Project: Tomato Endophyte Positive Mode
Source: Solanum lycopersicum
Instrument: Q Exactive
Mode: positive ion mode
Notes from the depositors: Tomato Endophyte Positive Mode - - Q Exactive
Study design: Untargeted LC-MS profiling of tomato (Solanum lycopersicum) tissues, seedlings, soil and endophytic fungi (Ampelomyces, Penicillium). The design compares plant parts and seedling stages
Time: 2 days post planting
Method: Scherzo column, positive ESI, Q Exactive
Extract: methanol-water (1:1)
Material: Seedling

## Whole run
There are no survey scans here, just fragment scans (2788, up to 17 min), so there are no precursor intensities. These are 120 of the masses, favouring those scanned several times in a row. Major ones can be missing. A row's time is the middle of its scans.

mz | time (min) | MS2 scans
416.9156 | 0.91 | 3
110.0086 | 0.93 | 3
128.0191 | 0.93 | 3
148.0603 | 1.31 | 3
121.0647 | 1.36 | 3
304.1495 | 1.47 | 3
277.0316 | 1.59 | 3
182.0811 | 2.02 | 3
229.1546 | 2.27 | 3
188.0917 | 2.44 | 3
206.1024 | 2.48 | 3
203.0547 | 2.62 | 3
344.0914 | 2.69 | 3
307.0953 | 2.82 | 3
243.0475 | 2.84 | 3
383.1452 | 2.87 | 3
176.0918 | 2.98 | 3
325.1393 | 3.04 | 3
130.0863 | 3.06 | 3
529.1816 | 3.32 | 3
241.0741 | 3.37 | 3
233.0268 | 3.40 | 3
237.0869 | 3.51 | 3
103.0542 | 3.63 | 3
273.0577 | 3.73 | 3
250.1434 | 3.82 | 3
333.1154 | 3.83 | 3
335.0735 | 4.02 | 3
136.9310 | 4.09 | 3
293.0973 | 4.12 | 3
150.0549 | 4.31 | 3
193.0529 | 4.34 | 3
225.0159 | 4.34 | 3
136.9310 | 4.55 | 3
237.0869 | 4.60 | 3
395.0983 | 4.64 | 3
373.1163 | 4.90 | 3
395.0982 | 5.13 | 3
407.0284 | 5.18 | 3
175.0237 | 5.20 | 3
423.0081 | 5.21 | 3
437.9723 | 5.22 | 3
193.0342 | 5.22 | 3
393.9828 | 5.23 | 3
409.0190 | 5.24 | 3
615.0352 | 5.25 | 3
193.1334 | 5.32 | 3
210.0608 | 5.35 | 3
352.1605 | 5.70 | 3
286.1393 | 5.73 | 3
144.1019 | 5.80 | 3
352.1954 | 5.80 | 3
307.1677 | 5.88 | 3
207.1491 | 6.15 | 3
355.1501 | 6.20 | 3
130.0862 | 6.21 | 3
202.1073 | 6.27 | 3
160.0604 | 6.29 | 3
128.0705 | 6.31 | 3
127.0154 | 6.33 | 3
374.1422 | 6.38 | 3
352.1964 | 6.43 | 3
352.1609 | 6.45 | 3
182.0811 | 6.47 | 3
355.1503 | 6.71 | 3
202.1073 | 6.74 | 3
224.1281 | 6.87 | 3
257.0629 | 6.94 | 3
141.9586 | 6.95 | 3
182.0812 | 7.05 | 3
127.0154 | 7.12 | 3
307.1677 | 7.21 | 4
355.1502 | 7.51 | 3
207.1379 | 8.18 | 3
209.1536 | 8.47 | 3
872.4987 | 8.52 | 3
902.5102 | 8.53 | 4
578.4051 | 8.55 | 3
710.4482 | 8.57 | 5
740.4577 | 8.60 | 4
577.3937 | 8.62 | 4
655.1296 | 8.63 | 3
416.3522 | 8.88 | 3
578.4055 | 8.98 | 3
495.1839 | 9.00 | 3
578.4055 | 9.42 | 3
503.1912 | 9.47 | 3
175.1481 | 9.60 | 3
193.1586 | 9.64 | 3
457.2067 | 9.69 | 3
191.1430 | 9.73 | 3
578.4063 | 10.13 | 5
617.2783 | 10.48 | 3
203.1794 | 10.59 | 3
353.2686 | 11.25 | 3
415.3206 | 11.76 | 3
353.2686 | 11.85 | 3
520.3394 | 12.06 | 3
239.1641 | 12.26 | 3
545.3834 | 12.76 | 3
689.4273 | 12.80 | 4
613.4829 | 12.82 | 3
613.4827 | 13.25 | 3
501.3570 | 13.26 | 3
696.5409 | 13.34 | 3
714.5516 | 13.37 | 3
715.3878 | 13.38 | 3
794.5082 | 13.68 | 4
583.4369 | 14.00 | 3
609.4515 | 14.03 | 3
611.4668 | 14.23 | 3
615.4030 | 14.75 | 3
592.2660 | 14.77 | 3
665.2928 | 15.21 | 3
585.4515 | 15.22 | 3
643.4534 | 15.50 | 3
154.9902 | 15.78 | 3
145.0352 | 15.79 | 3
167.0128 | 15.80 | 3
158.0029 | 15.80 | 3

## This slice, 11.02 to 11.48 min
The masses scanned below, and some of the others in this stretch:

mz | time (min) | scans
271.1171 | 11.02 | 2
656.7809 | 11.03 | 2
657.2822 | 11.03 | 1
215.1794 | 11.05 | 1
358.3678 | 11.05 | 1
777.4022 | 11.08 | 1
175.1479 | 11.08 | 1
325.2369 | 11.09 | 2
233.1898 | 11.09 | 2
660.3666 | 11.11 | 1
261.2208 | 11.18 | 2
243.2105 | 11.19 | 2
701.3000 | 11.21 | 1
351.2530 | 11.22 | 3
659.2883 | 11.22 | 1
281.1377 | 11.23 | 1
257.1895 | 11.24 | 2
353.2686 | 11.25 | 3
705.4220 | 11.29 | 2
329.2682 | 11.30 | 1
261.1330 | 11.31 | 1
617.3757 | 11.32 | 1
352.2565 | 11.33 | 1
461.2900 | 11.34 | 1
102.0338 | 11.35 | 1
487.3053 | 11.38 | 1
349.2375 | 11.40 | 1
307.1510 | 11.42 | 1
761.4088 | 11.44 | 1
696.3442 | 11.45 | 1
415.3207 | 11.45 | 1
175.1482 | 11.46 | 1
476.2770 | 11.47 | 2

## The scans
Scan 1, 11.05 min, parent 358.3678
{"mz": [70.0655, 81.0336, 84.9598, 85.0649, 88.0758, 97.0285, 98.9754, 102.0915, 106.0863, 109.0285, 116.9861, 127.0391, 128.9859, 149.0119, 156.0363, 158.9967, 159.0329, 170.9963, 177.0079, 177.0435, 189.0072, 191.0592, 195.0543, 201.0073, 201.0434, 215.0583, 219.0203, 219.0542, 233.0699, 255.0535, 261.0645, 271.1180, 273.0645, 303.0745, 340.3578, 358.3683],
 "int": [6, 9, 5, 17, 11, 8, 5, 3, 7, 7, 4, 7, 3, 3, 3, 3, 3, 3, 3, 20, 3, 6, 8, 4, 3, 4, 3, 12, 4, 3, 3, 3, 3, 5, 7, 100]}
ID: Tentative composition C22H48NO2+.

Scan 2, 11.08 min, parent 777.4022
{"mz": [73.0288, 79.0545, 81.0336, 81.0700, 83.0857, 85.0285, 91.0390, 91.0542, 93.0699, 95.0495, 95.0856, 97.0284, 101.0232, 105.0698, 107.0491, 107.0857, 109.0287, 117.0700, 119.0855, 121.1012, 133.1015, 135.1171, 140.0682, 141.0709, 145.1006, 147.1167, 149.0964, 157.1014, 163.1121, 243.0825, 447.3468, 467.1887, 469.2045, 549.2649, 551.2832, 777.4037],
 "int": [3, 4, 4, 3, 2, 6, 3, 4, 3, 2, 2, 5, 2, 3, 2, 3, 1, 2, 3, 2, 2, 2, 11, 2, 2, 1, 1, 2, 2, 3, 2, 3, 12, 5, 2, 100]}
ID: Low-mass fragments fit 163.1121 C11H15O+, 157.1014 C12H13+, 149.0964 C10H13O+, 147.1167 C11H15+, 145.1006 C11H13+, 135.1171 C10H15+, 133.1015 C10H13+, 121.1012 C9H13+, 119.0855 C9H11+, 117.0700 C9H9+, 109.0287 C6H5O2+, 107.0857 C8H11+, 107.0491 C7H7O+, 105.0698 C8H9+, 101.0232 C4H5O3+, 97.0284 C5H5O2+, 95.0856 C7H11+, 95.0495 C6H7O+, 93.0699 C7H9+, 91.0542 C7H7+, 91.0390 C3H7O3+, 85.0285 C4H5O2+, 83.0857 C6H11+, 81.0700 C6H9+, 81.0336 C5H5O+, 79.0545 C6H7+, 73.0288 C3H5O2+. No formula scored well. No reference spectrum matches.

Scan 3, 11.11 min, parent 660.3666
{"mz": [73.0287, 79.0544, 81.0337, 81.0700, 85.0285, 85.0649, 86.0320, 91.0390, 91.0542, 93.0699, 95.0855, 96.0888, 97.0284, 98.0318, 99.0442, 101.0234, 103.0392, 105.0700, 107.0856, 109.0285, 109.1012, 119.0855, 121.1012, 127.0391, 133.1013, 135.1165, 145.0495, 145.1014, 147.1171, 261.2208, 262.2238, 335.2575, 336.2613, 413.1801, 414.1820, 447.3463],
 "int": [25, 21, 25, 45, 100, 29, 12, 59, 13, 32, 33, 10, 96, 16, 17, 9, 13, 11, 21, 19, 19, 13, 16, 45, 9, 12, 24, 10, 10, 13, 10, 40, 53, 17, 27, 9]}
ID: Mass differences fit C12H20O10 to 336.2613. Low-mass fragments fit 147.1171 C11H15+, 145.1014 C11H13+, 135.1165 C10H15+, 133.1013 C10H13+, 127.0391 C6H7O3+, 121.1012 C9H13+, 119.0855 C9H11+, 109.1012 C8H13+, 109.0285 C6H5O2+, 107.0856 C8H11+, 105.0700 C8H9+, 103.0392 C4H7O3+, 101.0234 C4H5O3+, 99.0442 C5H7O2+, 97.0284 C5H5O2+, 95.0855 C7H11+, 93.0699 C7H9+, 91.0542 C7H7+, 91.0390 C3H7O3+, 85.0649 C5H9O+, 85.0285 C4H5O2+, 81.0700 C6H9+, 81.0337 C5H5O+, 79.0544 C6H7+, 73.0287 C3H5O2+. No formula scored well. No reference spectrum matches.

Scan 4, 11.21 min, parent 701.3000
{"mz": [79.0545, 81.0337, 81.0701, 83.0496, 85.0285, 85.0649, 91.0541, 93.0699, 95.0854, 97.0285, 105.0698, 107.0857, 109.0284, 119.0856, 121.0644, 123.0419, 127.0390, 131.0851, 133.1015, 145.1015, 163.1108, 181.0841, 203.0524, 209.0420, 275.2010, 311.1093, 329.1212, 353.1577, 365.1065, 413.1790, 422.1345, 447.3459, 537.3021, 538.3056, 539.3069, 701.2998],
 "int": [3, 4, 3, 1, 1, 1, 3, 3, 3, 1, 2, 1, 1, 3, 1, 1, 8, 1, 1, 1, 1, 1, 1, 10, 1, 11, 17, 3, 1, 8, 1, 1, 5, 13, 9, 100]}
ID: Likely formula C31H50O16 ([M+Na]+, ion C31H50NaO16+). Estimated probability 0.84.
Peak formulas, by exact mass:
701.2998 precursor
539.3069 C25H47O12+ (C6H3NaO4 lost)
537.3021 C27H46NaO9+ (C4H4O7 lost)
353.1577 C16H26NaO7+
329.1212 C13H22NaO8+
311.1093 C13H20NaO7+
275.2010 C18H27O2+
209.0420 C8H10NaO5+
203.0524 C6H12NaO6+
181.0841 C8H14NaO3+
163.1108 C11H15O+
145.1015 C11H13+
133.1015 C10H13+
131.0851 C10H11+
127.0390 C6H7O3+
123.0419 C5H8NaO2+
121.0644 C8H9O+
119.0856 C9H11+
109.0284 C6H5O2+
107.0857 C8H11+
105.0698 C8H9+
97.0285 C5H5O2+
95.0854 C7H11+
93.0699 C7H9+
91.0541 C7H7+
85.0649 C5H9O+
85.0285 C4H5O2+
83.0496 C5H7O+
81.0701 C6H9+
81.0337 C5H5O+
79.0545 C6H7+

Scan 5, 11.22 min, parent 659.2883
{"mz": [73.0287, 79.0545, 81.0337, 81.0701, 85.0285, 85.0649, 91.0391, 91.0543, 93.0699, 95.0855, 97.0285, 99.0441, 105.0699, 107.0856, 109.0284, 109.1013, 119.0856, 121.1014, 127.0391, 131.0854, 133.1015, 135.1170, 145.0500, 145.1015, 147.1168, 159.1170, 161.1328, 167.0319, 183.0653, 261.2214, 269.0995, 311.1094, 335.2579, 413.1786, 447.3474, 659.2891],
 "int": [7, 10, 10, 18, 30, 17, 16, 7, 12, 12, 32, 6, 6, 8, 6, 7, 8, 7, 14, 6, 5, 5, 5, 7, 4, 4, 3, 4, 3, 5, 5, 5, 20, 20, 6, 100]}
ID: Likely formula C29H48O15 ([M+Na]+, ion C29H48NaO15+). Estimated probability 0.88.
Peak formulas, by exact mass:
659.2891 precursor
413.1786 C18H30NaO9+
335.2579 C21H35O3+
311.1094 C13H20NaO7+
269.0995 C11H18NaO6+
261.2214 C18H29O+
183.0653 C9H11O4+
167.0319 C6H8NaO4+
161.1328 C12H17+
159.1170 C12H15+
147.1168 C11H15+
145.1015 C11H13+
145.0500 C6H9O4+
135.1170 C10H15+
133.1015 C10H13+
131.0854 C10H11+
127.0391 C6H7O3+
121.1014 C9H13+
119.0856 C9H11+
109.1013 C8H13+
109.0284 C6H5O2+
107.0856 C8H11+
105.0699 C8H9+
99.0441 C5H7O2+
97.0285 C5H5O2+
95.0855 C7H11+
93.0699 C7H9+
91.0543 C7H7+
91.0391 C3H7O3+
85.0649 C5H9O+
85.0285 C4H5O2+
81.0701 C6H9+
81.0337 C5H5O+
79.0545 C6H7+
73.0287 C3H5O2+

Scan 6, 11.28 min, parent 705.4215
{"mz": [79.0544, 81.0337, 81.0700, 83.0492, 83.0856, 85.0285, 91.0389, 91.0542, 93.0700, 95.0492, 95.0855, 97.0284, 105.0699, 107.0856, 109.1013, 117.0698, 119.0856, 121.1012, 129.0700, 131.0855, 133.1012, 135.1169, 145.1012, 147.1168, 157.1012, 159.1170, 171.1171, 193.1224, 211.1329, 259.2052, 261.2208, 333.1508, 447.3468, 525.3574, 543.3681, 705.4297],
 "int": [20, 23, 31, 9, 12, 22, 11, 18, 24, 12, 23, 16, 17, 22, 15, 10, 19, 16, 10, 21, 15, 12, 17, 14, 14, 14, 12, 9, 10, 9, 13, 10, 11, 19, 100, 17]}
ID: The ion is C39H61O11+. Estimated probability 0.96.
Peak formulas, by exact mass:
543.3681 C33H51O6+ (C6H10O5 lost)
525.3574 C33H49O5+ (C6H12O6 lost)
447.3468 C28H47O4+
261.2208 C18H29O+
259.2052 C18H27O+
211.1329 C12H19O3+
193.1224 C12H17O2+
171.1171 C13H15+
159.1170 C12H15+
157.1012 C12H13+
147.1168 C11H15+
145.1012 C11H13+
135.1169 C10H15+
133.1012 C10H13+
131.0855 C10H11+
129.0700 C10H9+
121.1012 C9H13+
119.0856 C9H11+
117.0698 C9H9+
109.1013 C8H13+
107.0856 C8H11+
105.0699 C8H9+
97.0284 C5H5O2+
95.0855 C7H11+
95.0492 C6H7O+
93.0700 C7H9+
91.0542 C7H7+
91.0389 C3H7O3+
85.0285 C4H5O2+
83.0856 C6H11+
83.0492 C5H7O+
81.0700 C6H9+
81.0337 C5H5O+
79.0544 C6H7+

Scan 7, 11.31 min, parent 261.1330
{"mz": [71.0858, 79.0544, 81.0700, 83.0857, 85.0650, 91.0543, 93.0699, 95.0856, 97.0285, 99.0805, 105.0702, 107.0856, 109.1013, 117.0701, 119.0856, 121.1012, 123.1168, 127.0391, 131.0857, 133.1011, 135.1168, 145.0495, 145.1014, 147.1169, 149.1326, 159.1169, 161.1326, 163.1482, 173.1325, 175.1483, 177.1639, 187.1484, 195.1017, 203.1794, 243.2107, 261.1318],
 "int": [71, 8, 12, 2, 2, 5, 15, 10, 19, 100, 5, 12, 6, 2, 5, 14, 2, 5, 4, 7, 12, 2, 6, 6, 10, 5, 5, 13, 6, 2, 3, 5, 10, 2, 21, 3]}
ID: Tentative composition C12H21O6+. Estimated probability 0.73.
Peak formulas, by exact mass:
261.1318 precursor
195.1017 C11H15O3+
149.1326 C11H17+ (CH4O6 lost)
147.1169 C11H15+
145.1014 C11H13+
135.1168 C10H15+ (C2H6O6 lost)
133.1011 C10H13+
127.0391 C6H7O3+ (C6H14O3 lost)
121.1012 C9H13+ (C3H8O6 lost)
119.0856 C9H11+
109.1013 C8H13+ (C4H8O6 lost)
107.0856 C8H11+ (C4H10O6 lost)
105.0702 C8H9+
99.0805 C6H11O+ (C6H10O5 lost)
97.0285 C5H5O2+ (C7H16O4 lost)
95.0856 C7H11+ (C5H10O6 lost)
93.0699 C7H9+ (C5H12O6 lost)
91.0543 C7H7+
81.0700 C6H9+ (C6H12O6 lost)
79.0544 C6H7+ (C6H14O6 lost)
71.0858 C5H11+ (C7H10O6 lost)

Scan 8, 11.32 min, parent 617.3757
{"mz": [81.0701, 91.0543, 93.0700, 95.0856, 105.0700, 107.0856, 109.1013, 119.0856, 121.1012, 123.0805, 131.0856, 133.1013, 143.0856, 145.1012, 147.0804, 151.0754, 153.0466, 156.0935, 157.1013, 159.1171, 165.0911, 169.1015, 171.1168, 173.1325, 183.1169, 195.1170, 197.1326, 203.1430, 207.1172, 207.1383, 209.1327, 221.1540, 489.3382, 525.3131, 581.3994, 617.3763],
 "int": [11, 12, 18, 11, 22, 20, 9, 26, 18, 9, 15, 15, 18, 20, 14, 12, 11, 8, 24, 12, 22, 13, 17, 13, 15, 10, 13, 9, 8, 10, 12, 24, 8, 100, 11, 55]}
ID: Mass differences fit HCl to 581.3994. Low-mass fragments fit 173.1325 C13H17+, 171.1168 C13H15+, 169.1015 C13H13+, 159.1171 C12H15+, 157.1013 C12H13+, 145.1012 C11H13+, 143.0856 C11H11+, 133.1013 C10H13+, 131.0856 C10H11+, 123.0805 C8H11O+, 121.1012 C9H13+, 119.0856 C9H11+, 109.1013 C8H13+, 107.0856 C8H11+, 105.0700 C8H9+, 95.0856 C7H11+, 93.0700 C7H9+, 91.0543 C7H7+, 81.0701 C6H9+. Formula candidates: C39H54O4P+, score 0.14; C29H53N4O10+, score 0.09. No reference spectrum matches.

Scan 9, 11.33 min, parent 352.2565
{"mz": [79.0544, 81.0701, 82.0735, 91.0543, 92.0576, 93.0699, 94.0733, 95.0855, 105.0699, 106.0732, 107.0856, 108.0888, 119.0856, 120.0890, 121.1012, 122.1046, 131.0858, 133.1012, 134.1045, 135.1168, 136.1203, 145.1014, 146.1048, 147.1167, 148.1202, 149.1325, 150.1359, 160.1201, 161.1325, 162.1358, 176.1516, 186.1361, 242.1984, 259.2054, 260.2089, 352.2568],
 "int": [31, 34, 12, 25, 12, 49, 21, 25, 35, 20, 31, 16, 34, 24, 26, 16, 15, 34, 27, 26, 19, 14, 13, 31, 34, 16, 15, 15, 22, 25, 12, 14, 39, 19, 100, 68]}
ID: The ion is C21H35O4+. What was isolated is the M+1 isotope of that ion. Estimated probability 0.97.

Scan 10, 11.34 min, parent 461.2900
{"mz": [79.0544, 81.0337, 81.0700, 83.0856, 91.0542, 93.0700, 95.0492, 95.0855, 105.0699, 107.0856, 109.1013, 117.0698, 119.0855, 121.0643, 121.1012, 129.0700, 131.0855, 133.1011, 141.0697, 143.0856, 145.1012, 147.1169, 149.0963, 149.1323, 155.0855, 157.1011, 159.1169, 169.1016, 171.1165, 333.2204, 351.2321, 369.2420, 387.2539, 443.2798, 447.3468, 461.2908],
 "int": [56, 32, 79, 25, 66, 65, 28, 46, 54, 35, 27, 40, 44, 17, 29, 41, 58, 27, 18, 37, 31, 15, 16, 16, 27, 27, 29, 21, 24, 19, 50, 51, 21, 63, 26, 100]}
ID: The ion is C27H41O6+. Estimated probability 0.99.
Peak formulas, by exact mass:
461.2908 precursor
443.2798 C27H39O5+ (H2O lost)
387.2539 C24H35O4+ (C3H6O2 lost)
369.2420 C24H33O3+ (C3H8O3 lost)
351.2321 C24H31O2+
333.2204 C24H29O+
171.1165 C13H15+
169.1016 C13H13+
159.1169 C12H15+
157.1011 C12H13+
155.0855 C12H11+
149.1323 C11H17+
149.0963 C10H13O+
147.1169 C11H15+
145.1012 C11H13+
143.0856 C11H11+
141.0697 C11H9+
133.1011 C10H13+
131.0855 C10H11+
129.0700 C10H9+
121.1012 C9H13+
121.0643 C8H9O+
119.0855 C9H11+
117.0698 C9H9+
109.1013 C8H13+
107.0856 C8H11+
105.0699 C8H9+
95.0855 C7H11+
95.0492 C6H7O+
93.0700 C7H9+
91.0542 C7H7+
83.0856 C6H11+
81.0700 C6H9+
81.0337 C5H5O+
79.0544 C6H7+

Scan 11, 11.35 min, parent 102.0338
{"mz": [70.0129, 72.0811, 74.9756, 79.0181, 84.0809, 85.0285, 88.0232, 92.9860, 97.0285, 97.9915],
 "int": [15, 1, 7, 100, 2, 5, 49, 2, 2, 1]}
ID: No formula scored well. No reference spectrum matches.

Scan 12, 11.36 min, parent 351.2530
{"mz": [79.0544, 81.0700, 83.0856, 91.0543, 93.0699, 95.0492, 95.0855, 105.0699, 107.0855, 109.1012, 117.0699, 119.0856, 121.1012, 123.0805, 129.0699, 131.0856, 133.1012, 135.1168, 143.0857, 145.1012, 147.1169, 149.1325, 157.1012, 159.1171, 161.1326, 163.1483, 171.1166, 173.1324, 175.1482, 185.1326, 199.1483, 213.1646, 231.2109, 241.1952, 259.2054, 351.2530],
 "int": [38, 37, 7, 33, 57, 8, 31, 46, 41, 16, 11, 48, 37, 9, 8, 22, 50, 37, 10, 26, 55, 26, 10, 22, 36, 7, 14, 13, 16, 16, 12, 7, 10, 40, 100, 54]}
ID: Likely formula C21H34O4 ([M+H]+, ion C21H35O4+). Estimated probability 0.93.
Peak formulas, by exact mass:
351.2530 precursor
259.2054 C18H27O+ (C3H8O3 lost)
241.1952 C18H25+
231.2109 C17H27+ (C4H8O4 lost)
185.1326 C14H17+
175.1482 C13H19+ (C8H16O4 lost)
173.1324 C13H17+ (C8H18O4 lost)
171.1166 C13H15+
163.1483 C12H19+ (C9H16O4 lost)
161.1326 C12H17+ (C9H18O4 lost)
159.1171 C12H15+ (C9H20O4 lost)
157.1012 C12H13+
149.1325 C11H17+
147.1169 C11H15+
145.1012 C11H13+
143.0857 C11H11+
135.1168 C10H15+
133.1012 C10H13+
131.0856 C10H11+
129.0699 C10H9+
123.0805 C8H11O+
121.1012 C9H13+
119.0856 C9H11+
117.0699 C9H9+
109.1012 C8H13+
107.0855 C8H11+
105.0699 C8H9+
95.0855 C7H11+
95.0492 C6H7O+
93.0699 C7H9+
91.0543 C7H7+
83.0856 C6H11+
81.0700 C6H9+
79.0544 C6H7+

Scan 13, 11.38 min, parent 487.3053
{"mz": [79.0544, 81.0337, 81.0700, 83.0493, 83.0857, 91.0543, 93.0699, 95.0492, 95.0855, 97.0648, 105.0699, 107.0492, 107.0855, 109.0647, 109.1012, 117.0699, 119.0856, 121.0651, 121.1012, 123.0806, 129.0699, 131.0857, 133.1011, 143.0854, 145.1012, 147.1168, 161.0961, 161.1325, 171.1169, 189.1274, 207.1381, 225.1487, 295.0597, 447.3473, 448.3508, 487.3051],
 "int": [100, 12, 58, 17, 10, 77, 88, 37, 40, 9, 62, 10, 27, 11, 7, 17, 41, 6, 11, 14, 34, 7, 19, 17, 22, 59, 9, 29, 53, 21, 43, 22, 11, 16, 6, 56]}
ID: The ion is C29H43O6+. Estimated probability 0.95.
Peak formulas, by exact mass:
487.3051 precursor
225.1487 C13H21O3+
207.1381 C13H19O2+
189.1274 C13H17O+
171.1169 C13H15+
161.1325 C12H17+
161.0961 C11H13O+
147.1168 C11H15+
145.1012 C11H13+
143.0854 C11H11+
133.1011 C10H13+
131.0857 C10H11+
129.0699 C10H9+
123.0806 C8H11O+
121.1012 C9H13+
121.0651 C8H9O+
119.0856 C9H11+
117.0699 C9H9+
109.1012 C8H13+
109.0647 C7H9O+
107.0855 C8H11+
107.0492 C7H7O+
105.0699 C8H9+
97.0648 C6H9O+
95.0855 C7H11+
95.0492 C6H7O+
93.0699 C7H9+
91.0543 C7H7+
83.0857 C6H11+
83.0493 C5H7O+
81.0700 C6H9+
81.0337 C5H5O+
79.0544 C6H7+

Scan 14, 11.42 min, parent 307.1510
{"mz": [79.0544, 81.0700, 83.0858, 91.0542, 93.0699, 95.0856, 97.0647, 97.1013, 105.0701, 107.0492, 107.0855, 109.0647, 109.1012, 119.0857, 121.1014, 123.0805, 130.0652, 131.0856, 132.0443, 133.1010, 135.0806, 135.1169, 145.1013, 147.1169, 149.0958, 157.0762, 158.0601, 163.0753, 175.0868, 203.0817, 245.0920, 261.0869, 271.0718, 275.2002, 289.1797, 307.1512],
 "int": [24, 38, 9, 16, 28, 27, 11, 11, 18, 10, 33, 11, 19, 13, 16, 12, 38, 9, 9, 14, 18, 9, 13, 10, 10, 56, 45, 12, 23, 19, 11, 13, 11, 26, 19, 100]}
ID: The ion is C15H24NaO5+. Another ion of the same compound would help confirm this. Estimated probability 0.91.
Peak formulas, by exact mass:
307.1512 precursor
163.0753 C10H11O2+
149.0958 C10H13O+ (C5H11NaO4 lost)
147.1169 C11H15+ (C4H9NaO5 lost)
145.1013 C11H13+
135.1169 C10H15+ (C5H9NaO5 lost)
135.0806 C9H11O+ (C6H13NaO4 lost)
133.1010 C10H13+ (C5H11NaO5 lost)
131.0856 C10H11+
123.0805 C8H11O+ (C7H13NaO4 lost)
121.1014 C9H13+ (C6H11NaO5 lost)
119.0857 C9H11+ (C6H13NaO5 lost)
109.1012 C8H13+ (C7H11NaO5 lost)
109.0647 C7H9O+ (C8H15NaO4 lost)
107.0855 C8H11+
107.0492 C7H7O+
105.0701 C8H9+
97.1013 C7H13+
97.0647 C6H9O+
95.0856 C7H11+
93.0699 C7H9+
91.0542 C7H7+
83.0858 C6H11+
81.0700 C6H9+
79.0544 C6H7+

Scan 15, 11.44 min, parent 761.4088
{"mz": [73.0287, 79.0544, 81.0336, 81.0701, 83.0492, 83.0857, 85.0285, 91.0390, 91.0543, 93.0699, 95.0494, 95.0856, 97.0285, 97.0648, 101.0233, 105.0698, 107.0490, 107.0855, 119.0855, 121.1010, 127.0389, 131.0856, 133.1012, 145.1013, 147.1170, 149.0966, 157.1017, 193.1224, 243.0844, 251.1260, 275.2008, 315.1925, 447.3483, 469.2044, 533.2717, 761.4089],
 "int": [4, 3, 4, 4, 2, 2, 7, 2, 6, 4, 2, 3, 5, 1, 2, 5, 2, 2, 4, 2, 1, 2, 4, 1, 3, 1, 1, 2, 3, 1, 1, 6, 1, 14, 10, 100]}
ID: Tentative composition C39H62NaO13+. Estimated probability 0.56.
Peak formulas, by exact mass:
761.4089 precursor
533.2717 C27H42NaO9+
469.2044 C21H34NaO10+
447.3483 C28H47O4+
315.1925 C18H28NaO3+
275.2008 C18H27O2+
251.1260 C12H20NaO4+
243.0844 C9H16NaO6+
193.1224 C12H17O2+
157.1017 C12H13+
149.0966 C10H13O+
147.1170 C11H15+
145.1013 C11H13+
133.1012 C10H13+
131.0856 C10H11+
127.0389 C6H7O3+
121.1010 C9H13+
119.0855 C9H11+
107.0855 C8H11+
107.0490 C7H7O+
105.0698 C8H9+
101.0233 C4H5O3+
97.0648 C6H9O+
97.0285 C5H5O2+
95.0856 C7H11+
95.0494 C6H7O+
93.0699 C7H9+
91.0543 C7H7+
91.0390 C3H7O3+
85.0285 C4H5O2+
83.0857 C6H11+
83.0492 C5H7O+
81.0701 C6H9+
81.0336 C5H5O+
79.0544 C6H7+
73.0287 C3H5O2+

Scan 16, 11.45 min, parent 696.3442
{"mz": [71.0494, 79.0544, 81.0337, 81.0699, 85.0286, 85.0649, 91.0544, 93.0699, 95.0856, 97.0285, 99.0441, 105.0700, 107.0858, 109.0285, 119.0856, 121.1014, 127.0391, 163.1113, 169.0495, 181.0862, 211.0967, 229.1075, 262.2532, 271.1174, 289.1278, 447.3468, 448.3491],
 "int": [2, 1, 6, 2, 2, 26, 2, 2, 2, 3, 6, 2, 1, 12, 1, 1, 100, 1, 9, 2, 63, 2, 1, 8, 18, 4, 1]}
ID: Likely formula C31H50O16 ([M+NH4]+, ion C31H54NO16+). Estimated probability 0.99.
Peak formulas, by exact mass:
447.3468 C28H47O4+
289.1278 C13H21O7+
271.1174 C13H19O6+
211.0967 C11H15O4+
169.0495 C8H9O4+
127.0391 C6H7O3+
109.0285 C6H5O2+
99.0441 C5H7O2+
85.0649 C5H9O+
81.0337 C5H5O+

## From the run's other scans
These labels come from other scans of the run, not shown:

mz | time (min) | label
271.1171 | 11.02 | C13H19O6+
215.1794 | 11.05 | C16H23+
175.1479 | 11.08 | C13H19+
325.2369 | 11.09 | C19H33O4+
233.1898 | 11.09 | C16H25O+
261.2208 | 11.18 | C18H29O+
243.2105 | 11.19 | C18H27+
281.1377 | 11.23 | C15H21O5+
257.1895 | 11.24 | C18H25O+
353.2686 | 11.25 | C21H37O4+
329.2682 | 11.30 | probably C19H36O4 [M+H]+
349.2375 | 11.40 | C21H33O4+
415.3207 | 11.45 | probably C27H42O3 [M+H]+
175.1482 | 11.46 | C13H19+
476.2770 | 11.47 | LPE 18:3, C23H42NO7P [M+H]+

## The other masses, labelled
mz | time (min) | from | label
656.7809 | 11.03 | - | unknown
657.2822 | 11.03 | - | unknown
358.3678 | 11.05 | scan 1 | tentatively C22H48NO2+
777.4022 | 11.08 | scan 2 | unknown
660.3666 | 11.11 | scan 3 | unknown
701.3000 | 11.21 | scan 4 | probably C31H50O16 [M+Na]+
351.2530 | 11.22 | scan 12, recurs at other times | probably C21H34O4 [M+H]+ (perhaps background, or a peak's tail)
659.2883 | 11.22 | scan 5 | probably C29H48O15 [M+Na]+
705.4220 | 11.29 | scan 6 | C39H61O11+
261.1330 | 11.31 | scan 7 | tentatively C12H21O6+
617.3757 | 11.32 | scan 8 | unknown
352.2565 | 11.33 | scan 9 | perhaps an isotope peak of C21H35O4+
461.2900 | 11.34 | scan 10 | C27H41O6+
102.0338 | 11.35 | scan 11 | unknown
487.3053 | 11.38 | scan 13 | C29H43O6+
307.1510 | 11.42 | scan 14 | probably C15H24NaO5+
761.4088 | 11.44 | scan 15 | tentatively C39H62NaO13+
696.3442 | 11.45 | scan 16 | probably C31H50O16 [M+NH4]+